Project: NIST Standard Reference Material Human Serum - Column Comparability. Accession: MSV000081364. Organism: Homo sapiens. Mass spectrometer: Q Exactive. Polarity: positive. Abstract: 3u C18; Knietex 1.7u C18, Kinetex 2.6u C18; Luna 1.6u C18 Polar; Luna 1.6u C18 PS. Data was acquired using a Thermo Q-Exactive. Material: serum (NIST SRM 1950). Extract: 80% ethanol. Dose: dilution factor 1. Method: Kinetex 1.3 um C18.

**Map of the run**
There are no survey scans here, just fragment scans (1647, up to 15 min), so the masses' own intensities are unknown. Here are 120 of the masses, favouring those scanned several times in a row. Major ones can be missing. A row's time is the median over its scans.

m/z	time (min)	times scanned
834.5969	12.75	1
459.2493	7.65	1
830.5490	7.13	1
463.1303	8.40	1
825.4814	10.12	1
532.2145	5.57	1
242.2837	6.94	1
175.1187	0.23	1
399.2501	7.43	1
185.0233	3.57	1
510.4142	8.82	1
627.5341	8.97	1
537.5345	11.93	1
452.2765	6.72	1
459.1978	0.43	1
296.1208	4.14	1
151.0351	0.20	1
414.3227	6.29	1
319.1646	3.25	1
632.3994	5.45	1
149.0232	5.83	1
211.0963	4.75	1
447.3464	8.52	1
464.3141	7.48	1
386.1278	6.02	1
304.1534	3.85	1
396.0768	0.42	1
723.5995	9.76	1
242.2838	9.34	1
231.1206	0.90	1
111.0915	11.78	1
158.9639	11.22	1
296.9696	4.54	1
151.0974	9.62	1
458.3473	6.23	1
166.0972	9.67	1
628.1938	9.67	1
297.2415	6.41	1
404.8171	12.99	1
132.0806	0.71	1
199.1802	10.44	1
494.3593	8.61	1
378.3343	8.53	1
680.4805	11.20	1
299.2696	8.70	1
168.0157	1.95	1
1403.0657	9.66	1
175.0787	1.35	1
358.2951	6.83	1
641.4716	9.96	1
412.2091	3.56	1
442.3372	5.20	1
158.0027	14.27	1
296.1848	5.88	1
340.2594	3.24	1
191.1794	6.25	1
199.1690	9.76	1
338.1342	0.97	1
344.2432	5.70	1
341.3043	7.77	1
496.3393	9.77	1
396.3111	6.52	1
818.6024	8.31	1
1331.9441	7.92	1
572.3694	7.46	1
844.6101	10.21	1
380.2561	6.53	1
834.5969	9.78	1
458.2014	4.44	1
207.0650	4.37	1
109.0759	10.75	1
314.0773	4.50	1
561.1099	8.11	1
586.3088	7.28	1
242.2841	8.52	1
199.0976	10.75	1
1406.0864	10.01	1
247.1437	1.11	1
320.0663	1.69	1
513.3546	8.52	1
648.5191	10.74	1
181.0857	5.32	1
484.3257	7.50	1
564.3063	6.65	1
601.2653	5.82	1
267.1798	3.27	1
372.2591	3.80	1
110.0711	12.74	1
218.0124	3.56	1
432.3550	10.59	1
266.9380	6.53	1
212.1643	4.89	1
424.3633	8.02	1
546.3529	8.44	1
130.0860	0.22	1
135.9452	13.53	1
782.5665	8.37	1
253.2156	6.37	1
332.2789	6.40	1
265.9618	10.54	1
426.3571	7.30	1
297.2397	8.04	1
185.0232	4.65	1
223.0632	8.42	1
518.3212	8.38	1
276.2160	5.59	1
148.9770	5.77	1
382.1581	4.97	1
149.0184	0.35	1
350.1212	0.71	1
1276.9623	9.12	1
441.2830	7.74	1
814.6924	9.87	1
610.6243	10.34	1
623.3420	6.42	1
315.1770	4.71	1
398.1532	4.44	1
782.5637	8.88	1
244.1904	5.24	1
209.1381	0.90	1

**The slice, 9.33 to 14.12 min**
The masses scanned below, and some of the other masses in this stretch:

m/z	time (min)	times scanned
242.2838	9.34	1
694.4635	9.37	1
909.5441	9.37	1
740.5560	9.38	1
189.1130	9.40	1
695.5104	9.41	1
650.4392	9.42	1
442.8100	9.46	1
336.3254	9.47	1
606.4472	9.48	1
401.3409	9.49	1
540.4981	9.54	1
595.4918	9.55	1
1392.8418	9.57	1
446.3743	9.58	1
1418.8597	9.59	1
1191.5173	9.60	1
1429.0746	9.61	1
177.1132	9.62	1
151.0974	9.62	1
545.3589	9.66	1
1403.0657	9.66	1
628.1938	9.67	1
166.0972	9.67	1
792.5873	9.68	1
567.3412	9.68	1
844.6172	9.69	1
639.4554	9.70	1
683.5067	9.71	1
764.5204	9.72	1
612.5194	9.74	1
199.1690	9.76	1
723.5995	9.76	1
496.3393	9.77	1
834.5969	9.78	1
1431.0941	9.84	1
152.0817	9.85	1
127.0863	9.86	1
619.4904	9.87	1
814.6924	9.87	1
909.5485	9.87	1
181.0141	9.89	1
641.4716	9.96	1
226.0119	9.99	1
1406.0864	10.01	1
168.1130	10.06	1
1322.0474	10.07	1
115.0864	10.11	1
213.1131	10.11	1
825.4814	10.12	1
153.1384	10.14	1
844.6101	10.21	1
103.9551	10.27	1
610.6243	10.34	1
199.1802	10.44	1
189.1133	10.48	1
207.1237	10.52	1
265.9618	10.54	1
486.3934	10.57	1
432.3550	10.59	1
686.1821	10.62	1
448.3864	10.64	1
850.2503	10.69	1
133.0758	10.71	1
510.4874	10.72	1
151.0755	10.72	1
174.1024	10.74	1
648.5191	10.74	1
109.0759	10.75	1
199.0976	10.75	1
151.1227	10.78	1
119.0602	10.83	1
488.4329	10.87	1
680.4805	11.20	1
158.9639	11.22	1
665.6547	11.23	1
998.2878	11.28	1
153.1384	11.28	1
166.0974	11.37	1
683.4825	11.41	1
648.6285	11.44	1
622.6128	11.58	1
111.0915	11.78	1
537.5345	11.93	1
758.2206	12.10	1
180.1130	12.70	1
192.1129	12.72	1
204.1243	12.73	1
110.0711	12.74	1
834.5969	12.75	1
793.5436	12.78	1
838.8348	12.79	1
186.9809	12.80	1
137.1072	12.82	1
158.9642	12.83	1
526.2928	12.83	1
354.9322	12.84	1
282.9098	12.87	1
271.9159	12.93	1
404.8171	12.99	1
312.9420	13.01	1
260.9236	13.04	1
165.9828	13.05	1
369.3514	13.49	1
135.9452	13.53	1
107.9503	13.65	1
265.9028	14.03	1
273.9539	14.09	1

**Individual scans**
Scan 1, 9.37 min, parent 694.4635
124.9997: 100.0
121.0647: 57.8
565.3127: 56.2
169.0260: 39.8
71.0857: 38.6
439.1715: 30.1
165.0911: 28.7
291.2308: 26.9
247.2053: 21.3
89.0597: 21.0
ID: Peaks explained: 565.3127 C27H50O10P+, 439.1715 C18H32O10P+, 169.0260 C4H10O5P+, 124.9997 C2H6O4P+, 121.0647 C8H9O+, 71.0857 C5H11+. C35H69NO10P+; most likely C35H65O10P as [M+NH4]+. No structure assigned. Estimated probability 0.91.

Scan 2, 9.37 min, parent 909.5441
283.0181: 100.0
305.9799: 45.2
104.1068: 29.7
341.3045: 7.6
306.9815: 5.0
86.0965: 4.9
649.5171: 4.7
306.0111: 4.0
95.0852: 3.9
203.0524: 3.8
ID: A weak lead: PI 38:4, C47H83O13P, [M+Na]+. Another ion of the same compound would help confirm this. Estimated probability 0.54.

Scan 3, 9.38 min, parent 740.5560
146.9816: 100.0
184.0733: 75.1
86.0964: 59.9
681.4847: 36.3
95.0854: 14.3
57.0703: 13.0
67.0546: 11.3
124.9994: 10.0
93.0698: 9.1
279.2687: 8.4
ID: Assigned ions: 681.4847 C37H71NaO7P+, 146.9816 C2H5NaO4P+, 95.0854 C7H11+, 86.0964 C5H12N+. Best ion formula, uncertain: C40H80NNaO7P+. Estimated probability 0.71. Class: Glycerophospholipids.

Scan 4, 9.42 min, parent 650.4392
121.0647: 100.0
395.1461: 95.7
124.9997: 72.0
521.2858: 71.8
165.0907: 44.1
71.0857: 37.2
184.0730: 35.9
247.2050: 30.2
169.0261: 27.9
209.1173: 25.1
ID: Fragments: 521.2858 C25H46O9P+, 395.1461 C16H28O9P+, 124.9997 C2H6O4P+, 121.0647 C8H9O+. The ion is C33H65NO9P+. Estimated probability 0.92.

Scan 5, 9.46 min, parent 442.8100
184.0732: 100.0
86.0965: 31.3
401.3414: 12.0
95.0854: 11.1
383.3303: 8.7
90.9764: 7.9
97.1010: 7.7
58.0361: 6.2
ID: Low-mass fragments fit 97.1010 C7H13+, 95.0854 C7H11+, 86.0965 C5H12N+.

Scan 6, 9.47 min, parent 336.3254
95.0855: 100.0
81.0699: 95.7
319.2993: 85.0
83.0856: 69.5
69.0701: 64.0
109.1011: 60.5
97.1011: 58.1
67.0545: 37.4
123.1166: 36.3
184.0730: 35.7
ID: Assigned product ions: 319.2993 C22H39O+, 109.1011 C8H13+, 95.0855 C7H11+, 83.0856 C6H11+, 81.0699 C6H9+, 69.0701 C5H9+. Formula only (level 4): C22H41NO, [M+H]+.

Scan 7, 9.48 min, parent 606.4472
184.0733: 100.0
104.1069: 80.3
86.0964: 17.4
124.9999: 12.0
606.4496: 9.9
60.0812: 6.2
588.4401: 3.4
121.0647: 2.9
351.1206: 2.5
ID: Fragment formulas: 184.0733 C5H15NO4P+, 104.1069 C5H14NO+, 86.0964 C5H12N+. lysophosphatidylcholine; LPC 24:1; C32H64NO7P; [M+H]+.

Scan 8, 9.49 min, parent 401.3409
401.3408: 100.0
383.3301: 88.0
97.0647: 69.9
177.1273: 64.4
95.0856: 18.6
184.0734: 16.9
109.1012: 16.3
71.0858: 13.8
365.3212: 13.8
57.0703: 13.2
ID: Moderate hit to 7-alpha-hydroxy-4-cholesten-3-one, CC(C)CCCC(C)C1CCC2C3C(O)CC4=CC(=O)CCC4(C)C3CCC12C; C27H44O2 as [M+H]+. The formula is firmer than the structure. The isomer 7alpha-Hydroxy-4-cholesten-3-one (CC(C)CCCC(C)C1CCC2C3C(O)C=C4CC(=O)CCC4(C)C3CCC12C) fits about as well.

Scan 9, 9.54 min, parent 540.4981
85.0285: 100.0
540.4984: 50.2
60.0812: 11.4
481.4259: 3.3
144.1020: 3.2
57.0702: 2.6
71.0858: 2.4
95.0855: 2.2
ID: Assigned product ions: 85.0285 C4H5O2+, 60.0812 C3H10N+. Level 3: CAR 26:0 | C33H65NO4 | [M+H]+. The spectrum gives chain length, not branching or attachment site.

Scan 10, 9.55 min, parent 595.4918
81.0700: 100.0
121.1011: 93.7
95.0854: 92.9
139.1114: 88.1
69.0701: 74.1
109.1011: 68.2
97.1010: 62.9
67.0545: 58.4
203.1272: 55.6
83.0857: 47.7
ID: Fragment formulas: 121.1011 C9H13+, 81.0700 C6H9+. C36H67O6+; most likely C36H66O6 as [M+H]+. No structure assigned. Estimated probability 0.78.

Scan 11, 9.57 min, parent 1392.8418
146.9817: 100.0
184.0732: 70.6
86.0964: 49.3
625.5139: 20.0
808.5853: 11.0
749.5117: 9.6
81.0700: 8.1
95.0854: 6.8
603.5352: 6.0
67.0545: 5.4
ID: Low-mass fragments fit 95.0854 C7H11+, 86.0964 C5H12N+, 81.0700 C6H9+, 67.0545 C5H7+.

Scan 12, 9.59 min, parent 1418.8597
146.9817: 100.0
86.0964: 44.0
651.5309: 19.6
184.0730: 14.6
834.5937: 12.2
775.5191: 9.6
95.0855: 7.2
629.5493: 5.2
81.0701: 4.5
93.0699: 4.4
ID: Low-mass fragments fit 95.0855 C7H11+, 86.0964 C5H12N+.

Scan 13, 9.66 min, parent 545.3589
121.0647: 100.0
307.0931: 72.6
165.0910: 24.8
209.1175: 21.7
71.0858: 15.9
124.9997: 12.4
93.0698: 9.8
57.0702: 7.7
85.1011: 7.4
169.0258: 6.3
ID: Peaks explained: 307.0931 C12H20O7P+, 209.1175 C12H17O3+, 165.0910 C10H13O2+, 121.0647 C8H9O+. C29H54O7P+; most likely C29H53O7P as [M+H]+. No structure assigned. Estimated probability 0.98.

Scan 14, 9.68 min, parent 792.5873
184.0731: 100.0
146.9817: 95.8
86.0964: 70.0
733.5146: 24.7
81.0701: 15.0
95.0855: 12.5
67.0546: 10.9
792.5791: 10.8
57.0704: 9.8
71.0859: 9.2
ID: [M+H]+ of PC O-38:6, C46H82NO7P. Estimated probability 0.90.

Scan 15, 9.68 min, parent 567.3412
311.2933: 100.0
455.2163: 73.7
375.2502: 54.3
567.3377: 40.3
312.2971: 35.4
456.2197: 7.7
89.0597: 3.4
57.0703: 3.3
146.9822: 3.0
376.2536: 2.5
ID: Appears at about the same time as scan 13, and the two masses fit one molecule, C29H53O7P, as [M+H]+ there and [M+Na]+ here. The ion is then C29H53NaO7P+.

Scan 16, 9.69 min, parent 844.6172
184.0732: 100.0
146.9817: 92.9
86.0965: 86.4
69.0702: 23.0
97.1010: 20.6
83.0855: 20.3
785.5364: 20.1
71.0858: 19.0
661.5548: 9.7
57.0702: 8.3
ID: The ion is C48H88NNaO7P+. Another ion of the same compound would help confirm this. Estimated probability 0.94.

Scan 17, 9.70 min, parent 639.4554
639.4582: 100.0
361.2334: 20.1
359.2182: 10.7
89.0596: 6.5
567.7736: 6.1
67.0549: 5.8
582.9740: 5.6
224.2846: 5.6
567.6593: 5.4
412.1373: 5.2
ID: Low-mass fragments fit 89.0596 C4H9O2+, 67.0549 C5H7+. Often a marker: 89.0596 (polyethylene glycol unit); isomers are possible.

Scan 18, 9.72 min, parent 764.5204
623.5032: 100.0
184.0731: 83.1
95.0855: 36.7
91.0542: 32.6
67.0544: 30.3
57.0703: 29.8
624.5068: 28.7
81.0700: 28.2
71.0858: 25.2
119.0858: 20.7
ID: Assigned ions: 184.0731 C5H15NO4P+, 95.0855 C7H11+. The ion is C43H75NO8P+. Estimated probability 1.00.

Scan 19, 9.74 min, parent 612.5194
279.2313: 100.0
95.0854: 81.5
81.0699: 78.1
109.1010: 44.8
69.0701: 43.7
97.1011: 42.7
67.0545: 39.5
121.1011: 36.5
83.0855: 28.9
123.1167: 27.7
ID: Assigned product ions: 279.2313 C18H31O2+, 109.1010 C8H13+, 95.0854 C7H11+, 81.0699 C6H9+. Likely the lipid FA 36:3;O4 (C36H66O6, [M+NH4]+). Estimated probability 0.82.

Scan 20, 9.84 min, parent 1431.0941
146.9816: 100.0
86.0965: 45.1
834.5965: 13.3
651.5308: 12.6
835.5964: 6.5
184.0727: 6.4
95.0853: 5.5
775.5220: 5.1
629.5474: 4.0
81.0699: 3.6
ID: Low-mass fragments fit 95.0853 C7H11+, 86.0965 C5H12N+.

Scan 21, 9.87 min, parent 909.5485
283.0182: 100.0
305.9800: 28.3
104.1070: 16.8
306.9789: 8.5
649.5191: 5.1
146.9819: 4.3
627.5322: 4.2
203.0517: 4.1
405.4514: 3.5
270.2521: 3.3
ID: A weak lead: PI 38:4, C47H83O13P, [M+Na]+. Another ion of the same compound would help confirm this. Estimated probability 0.52.

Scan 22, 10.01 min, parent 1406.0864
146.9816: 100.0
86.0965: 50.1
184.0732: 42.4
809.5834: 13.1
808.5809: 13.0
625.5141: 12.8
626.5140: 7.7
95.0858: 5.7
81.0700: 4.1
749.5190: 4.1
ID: Low-mass fragments fit 95.0858 C7H11+, 86.0965 C5H12N+.

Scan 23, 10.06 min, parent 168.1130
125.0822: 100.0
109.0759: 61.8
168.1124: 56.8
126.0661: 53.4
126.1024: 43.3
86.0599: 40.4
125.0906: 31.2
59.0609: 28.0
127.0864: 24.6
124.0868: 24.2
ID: Assigned ions: 126.0661 C5H8N3O+, 109.0759 C6H9N2+. The ion is C8H14N3O+. Estimated probability 0.96.

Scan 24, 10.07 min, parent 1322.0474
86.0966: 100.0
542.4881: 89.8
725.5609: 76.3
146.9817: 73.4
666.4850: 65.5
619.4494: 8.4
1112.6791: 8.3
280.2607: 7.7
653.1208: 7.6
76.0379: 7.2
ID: Best ion formula, uncertain: C72H147N4O12P2+. Another ion of the same compound would help confirm this. Much of the strong signal is not assigned to this ion.

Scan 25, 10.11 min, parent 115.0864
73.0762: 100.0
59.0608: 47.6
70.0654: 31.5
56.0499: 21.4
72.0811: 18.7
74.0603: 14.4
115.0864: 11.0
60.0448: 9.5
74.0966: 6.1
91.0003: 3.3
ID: Assigned ions: 73.0762 C3H9N2+, 70.0654 C4H8N+, 59.0608 C2H7N2+, 56.0499 C3H6N+. C5H11N2O+; most likely C5H10N2O as [M+H]+. No structure assigned. Estimated probability 0.89.
Structure candidates for C5H10N2O [M+H]+, most likely first:
N-(1-aminopropylidene)acetamide, CCC(N)=NC(C)=O 12%
N-ethanimidoyl-N-methylacetamide, CC(=N)N(C)C(C)=O 5%
other 83%

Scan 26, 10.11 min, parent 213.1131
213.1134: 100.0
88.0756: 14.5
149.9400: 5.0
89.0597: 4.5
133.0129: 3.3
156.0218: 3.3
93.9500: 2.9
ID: Best ion formula, uncertain: C12H13N4+. Another ion of the same compound would help confirm this.

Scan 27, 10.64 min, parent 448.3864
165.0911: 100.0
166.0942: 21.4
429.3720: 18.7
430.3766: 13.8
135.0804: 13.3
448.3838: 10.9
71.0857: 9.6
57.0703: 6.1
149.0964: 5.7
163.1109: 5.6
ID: Best ion formula, uncertain: C29H51O3+. The selected precursor is its M+1 isotope peak. Estimated probability 0.57.

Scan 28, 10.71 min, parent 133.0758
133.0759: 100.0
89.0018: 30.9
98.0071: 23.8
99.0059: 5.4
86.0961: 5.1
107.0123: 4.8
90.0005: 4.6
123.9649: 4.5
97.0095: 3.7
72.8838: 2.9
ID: The ion is C8H9N2+. May be an in-source fragment.

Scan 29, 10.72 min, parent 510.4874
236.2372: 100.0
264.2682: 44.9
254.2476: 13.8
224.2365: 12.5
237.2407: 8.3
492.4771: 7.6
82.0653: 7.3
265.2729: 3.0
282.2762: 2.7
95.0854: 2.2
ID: A weak lead: Cer 32:1;O2, C32H63NO3, [M+H]+. Estimated probability 0.60.

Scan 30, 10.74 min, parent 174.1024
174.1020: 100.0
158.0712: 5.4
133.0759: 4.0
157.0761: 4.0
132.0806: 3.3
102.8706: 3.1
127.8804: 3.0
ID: Fragment formulas: 158.0712 C9H8N3+, 157.0761 C10H9N2+, 133.0759 C8H9N2+, 132.0806 C9H10N+. The ion is C10H12N3+. Estimated probability 0.96.

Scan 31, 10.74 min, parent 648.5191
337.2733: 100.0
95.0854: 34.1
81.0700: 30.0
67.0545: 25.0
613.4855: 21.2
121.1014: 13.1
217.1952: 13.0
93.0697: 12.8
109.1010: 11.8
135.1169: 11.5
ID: Peaks explained: 337.2733 C21H37O3+, 217.1952 C16H25+, 121.1014 C9H13+, 95.0854 C7H11+, 81.0700 C6H9+, 67.0545 C5H7+. Best ion formula, uncertain: C39H70NO6+.

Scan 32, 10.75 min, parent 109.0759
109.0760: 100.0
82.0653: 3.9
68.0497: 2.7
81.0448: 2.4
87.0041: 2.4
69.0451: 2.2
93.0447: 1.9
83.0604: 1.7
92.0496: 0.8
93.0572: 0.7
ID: The ion is C6H9N2+. Estimated probability 1.00.

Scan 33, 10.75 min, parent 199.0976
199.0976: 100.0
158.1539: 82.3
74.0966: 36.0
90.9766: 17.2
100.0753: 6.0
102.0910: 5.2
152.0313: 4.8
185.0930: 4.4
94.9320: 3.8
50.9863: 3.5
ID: Unknown.

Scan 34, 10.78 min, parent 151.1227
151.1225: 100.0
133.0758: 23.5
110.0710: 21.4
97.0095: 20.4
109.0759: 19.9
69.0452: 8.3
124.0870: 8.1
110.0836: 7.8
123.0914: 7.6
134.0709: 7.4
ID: Best ion formula, uncertain: C9H15N2+.

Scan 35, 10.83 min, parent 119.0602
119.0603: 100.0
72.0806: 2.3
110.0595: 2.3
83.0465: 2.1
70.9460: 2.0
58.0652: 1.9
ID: Best ion formula, uncertain: C7H7N2+.

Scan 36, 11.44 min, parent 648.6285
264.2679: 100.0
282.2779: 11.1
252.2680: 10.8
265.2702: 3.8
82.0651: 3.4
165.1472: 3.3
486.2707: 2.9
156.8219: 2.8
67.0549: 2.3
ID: Fragment formulas: 282.2779 C18H36NO+, 264.2679 C18H34N+, 252.2680 C17H34N+. ceramide; Cer 18:1;O2/24:1; C42H81NO3; [M+H]+.

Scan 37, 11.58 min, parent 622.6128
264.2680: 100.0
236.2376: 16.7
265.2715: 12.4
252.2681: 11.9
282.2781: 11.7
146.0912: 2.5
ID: Assigned ions: 282.2781 C18H36NO+, 264.2680 C18H34N+, 252.2681 C17H34N+, 236.2376 C16H30N+. [M+H]+ of Cer 18:1;O2/22:0, C40H79NO3 (rule-based lipid annotation).

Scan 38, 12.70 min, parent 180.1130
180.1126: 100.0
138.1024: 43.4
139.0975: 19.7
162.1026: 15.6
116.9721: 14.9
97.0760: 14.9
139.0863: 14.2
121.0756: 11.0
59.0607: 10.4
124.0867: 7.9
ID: Assigned ions: 162.1026 C9H12N3+, 139.0863 C7H11N2O+, 138.1024 C7H12N3+, 121.0756 C7H9N2+, 97.0760 C5H9N2+, 59.0607 C2H7N2+. The ion is C9H14N3O+. Estimated probability 0.99.

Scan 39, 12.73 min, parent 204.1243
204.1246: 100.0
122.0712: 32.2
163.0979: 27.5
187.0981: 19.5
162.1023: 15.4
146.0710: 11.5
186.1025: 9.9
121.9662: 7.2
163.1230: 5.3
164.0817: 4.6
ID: Assigned ions: 163.0979 C8H11N4+, 122.0712 C6H8N3+. The ion is C10H14N5+. Estimated probability 0.99.

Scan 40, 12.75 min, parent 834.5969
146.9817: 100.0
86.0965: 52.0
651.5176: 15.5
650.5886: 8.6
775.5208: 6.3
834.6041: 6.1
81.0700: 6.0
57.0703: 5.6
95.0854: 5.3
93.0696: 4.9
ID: Assigned ions: 775.5208 C43H77NaO8P+, 146.9817 C2H5NaO4P+, 95.0854 C7H11+, 86.0965 C5H12N+, 81.0700 C6H9+, 57.0703 C4H9+. C46H86NNaO8P+; most likely C46H86NO8P as [M+Na]+. No structure assigned. Estimated probability 0.81.

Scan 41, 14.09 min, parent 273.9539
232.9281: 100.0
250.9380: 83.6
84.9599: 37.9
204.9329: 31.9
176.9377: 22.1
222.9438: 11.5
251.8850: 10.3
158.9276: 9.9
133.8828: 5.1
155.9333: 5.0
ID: Likely inorganic or metal-containing ion. Estimated probability 0.80.

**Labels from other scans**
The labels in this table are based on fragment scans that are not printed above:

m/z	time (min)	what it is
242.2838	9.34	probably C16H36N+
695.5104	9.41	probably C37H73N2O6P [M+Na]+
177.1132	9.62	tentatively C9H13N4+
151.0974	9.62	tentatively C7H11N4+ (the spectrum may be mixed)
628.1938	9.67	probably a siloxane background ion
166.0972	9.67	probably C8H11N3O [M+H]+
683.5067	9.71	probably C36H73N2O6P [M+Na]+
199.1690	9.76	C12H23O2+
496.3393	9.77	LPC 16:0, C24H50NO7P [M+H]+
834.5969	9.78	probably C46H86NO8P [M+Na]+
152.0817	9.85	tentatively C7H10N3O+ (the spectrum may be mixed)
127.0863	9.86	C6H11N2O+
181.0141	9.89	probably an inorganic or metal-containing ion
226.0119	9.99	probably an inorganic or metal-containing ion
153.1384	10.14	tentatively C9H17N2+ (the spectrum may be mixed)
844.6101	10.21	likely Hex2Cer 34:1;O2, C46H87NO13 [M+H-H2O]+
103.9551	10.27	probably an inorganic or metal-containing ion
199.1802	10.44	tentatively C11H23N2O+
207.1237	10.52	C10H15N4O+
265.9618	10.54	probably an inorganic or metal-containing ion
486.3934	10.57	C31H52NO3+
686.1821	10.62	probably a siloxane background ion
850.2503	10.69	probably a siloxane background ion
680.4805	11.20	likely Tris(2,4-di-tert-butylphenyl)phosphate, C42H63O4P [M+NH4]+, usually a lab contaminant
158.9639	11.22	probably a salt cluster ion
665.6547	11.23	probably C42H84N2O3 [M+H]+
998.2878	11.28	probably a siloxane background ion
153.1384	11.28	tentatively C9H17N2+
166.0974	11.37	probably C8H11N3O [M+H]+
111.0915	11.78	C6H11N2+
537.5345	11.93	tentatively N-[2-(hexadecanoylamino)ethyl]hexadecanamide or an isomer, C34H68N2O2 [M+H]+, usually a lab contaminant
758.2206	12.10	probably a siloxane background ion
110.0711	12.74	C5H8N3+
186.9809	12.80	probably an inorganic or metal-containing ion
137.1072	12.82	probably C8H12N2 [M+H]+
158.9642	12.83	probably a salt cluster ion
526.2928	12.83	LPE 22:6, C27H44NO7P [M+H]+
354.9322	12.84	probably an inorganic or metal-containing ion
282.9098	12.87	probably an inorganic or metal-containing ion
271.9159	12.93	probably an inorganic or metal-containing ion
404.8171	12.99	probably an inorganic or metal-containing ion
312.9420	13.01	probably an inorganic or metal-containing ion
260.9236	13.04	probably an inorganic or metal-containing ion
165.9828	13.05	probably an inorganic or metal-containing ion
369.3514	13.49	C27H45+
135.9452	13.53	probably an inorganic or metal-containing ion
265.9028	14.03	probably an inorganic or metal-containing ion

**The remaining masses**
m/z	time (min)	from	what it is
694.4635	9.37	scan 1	probably C35H65O10P [M+NH4]+
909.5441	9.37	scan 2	tentatively PI 38:4, C47H83O13P [M+Na]+
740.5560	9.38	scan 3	tentatively C40H80NNaO7P+
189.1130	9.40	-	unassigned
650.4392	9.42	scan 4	C33H65NO9P+
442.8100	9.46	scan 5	unassigned
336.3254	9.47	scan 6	probably C22H41NO [M+H]+
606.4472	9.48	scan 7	LPC 24:1, C32H64NO7P [M+H]+
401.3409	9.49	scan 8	tentatively 7-alpha-hydroxy-4-cholesten-3-one or an isomer, C27H44O2 [M+H]+
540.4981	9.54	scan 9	CAR 26:0, C33H65NO4 [M+H]+
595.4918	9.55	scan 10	probably C36H66O6 [M+H]+
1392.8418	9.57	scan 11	unassigned
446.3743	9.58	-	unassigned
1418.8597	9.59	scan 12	unassigned
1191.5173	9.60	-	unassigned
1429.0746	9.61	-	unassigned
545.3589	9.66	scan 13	probably C29H53O7P [M+H]+
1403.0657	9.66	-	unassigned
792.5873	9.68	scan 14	PC O-38:6, C46H82NO7P [M+H]+
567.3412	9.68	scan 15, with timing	probably [M+Na]+ of the molecule that gives 545.3589 (C29H53O7P)
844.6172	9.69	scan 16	probably C48H88NNaO7P+
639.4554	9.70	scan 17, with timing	probably [M+2Na-H]+ of the molecule that gives 612.5194 (likely FA 36:3;O4)
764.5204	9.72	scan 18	C43H75NO8P+
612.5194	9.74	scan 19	likely FA 36:3;O4, C36H66O6 [M+NH4]+
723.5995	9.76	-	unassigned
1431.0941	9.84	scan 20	unassigned
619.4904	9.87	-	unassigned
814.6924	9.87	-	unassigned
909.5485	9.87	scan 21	tentatively PI 38:4, C47H83O13P [M+Na]+
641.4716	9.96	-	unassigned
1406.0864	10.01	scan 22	unassigned
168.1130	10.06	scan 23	C8H14N3O+
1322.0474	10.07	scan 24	tentatively C72H147N4O12P2+ (the spectrum may be mixed)
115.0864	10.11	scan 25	probably C5H10N2O [M+H]+
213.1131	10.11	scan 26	tentatively C12H13N4+
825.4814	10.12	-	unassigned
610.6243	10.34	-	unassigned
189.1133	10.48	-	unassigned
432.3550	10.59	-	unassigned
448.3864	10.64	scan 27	perhaps an isotope peak of C29H51O3+
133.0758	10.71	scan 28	probably C8H9N2+
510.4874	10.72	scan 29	tentatively Cer 32:1;O2, C32H63NO3 [M+H]+
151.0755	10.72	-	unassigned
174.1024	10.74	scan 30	C10H12N3+
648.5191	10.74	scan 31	tentatively C39H70NO6+
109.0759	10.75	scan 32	C6H9N2+
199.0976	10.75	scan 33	unassigned
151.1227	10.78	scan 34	tentatively C9H15N2+
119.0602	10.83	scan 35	tentatively C7H7N2+
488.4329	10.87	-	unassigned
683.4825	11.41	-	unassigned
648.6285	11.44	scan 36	Cer 18:1;O2/24:1, C42H81NO3 [M+H]+
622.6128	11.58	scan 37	Cer 18:1;O2/22:0, C40H79NO3 [M+H]+
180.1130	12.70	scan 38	C9H14N3O+
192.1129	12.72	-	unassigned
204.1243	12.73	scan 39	C10H14N5+
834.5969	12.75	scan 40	probably C46H86NO8P [M+Na]+
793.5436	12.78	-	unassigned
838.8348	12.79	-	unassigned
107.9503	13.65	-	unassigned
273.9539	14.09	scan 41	probably an inorganic or metal-containing ion

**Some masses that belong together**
- At 9.66 min, 2 masses probably come from one molecule, C29H53O7P: 545.3589 [M+H]+ and 567.3412 [M+Na]+.
- At 9.74 min, 2 masses probably come from one molecule, likely FA 36:3;O4 (C36H66O6): 612.5194 [M+NH4]+ and 639.4554 [M+2Na-H]+.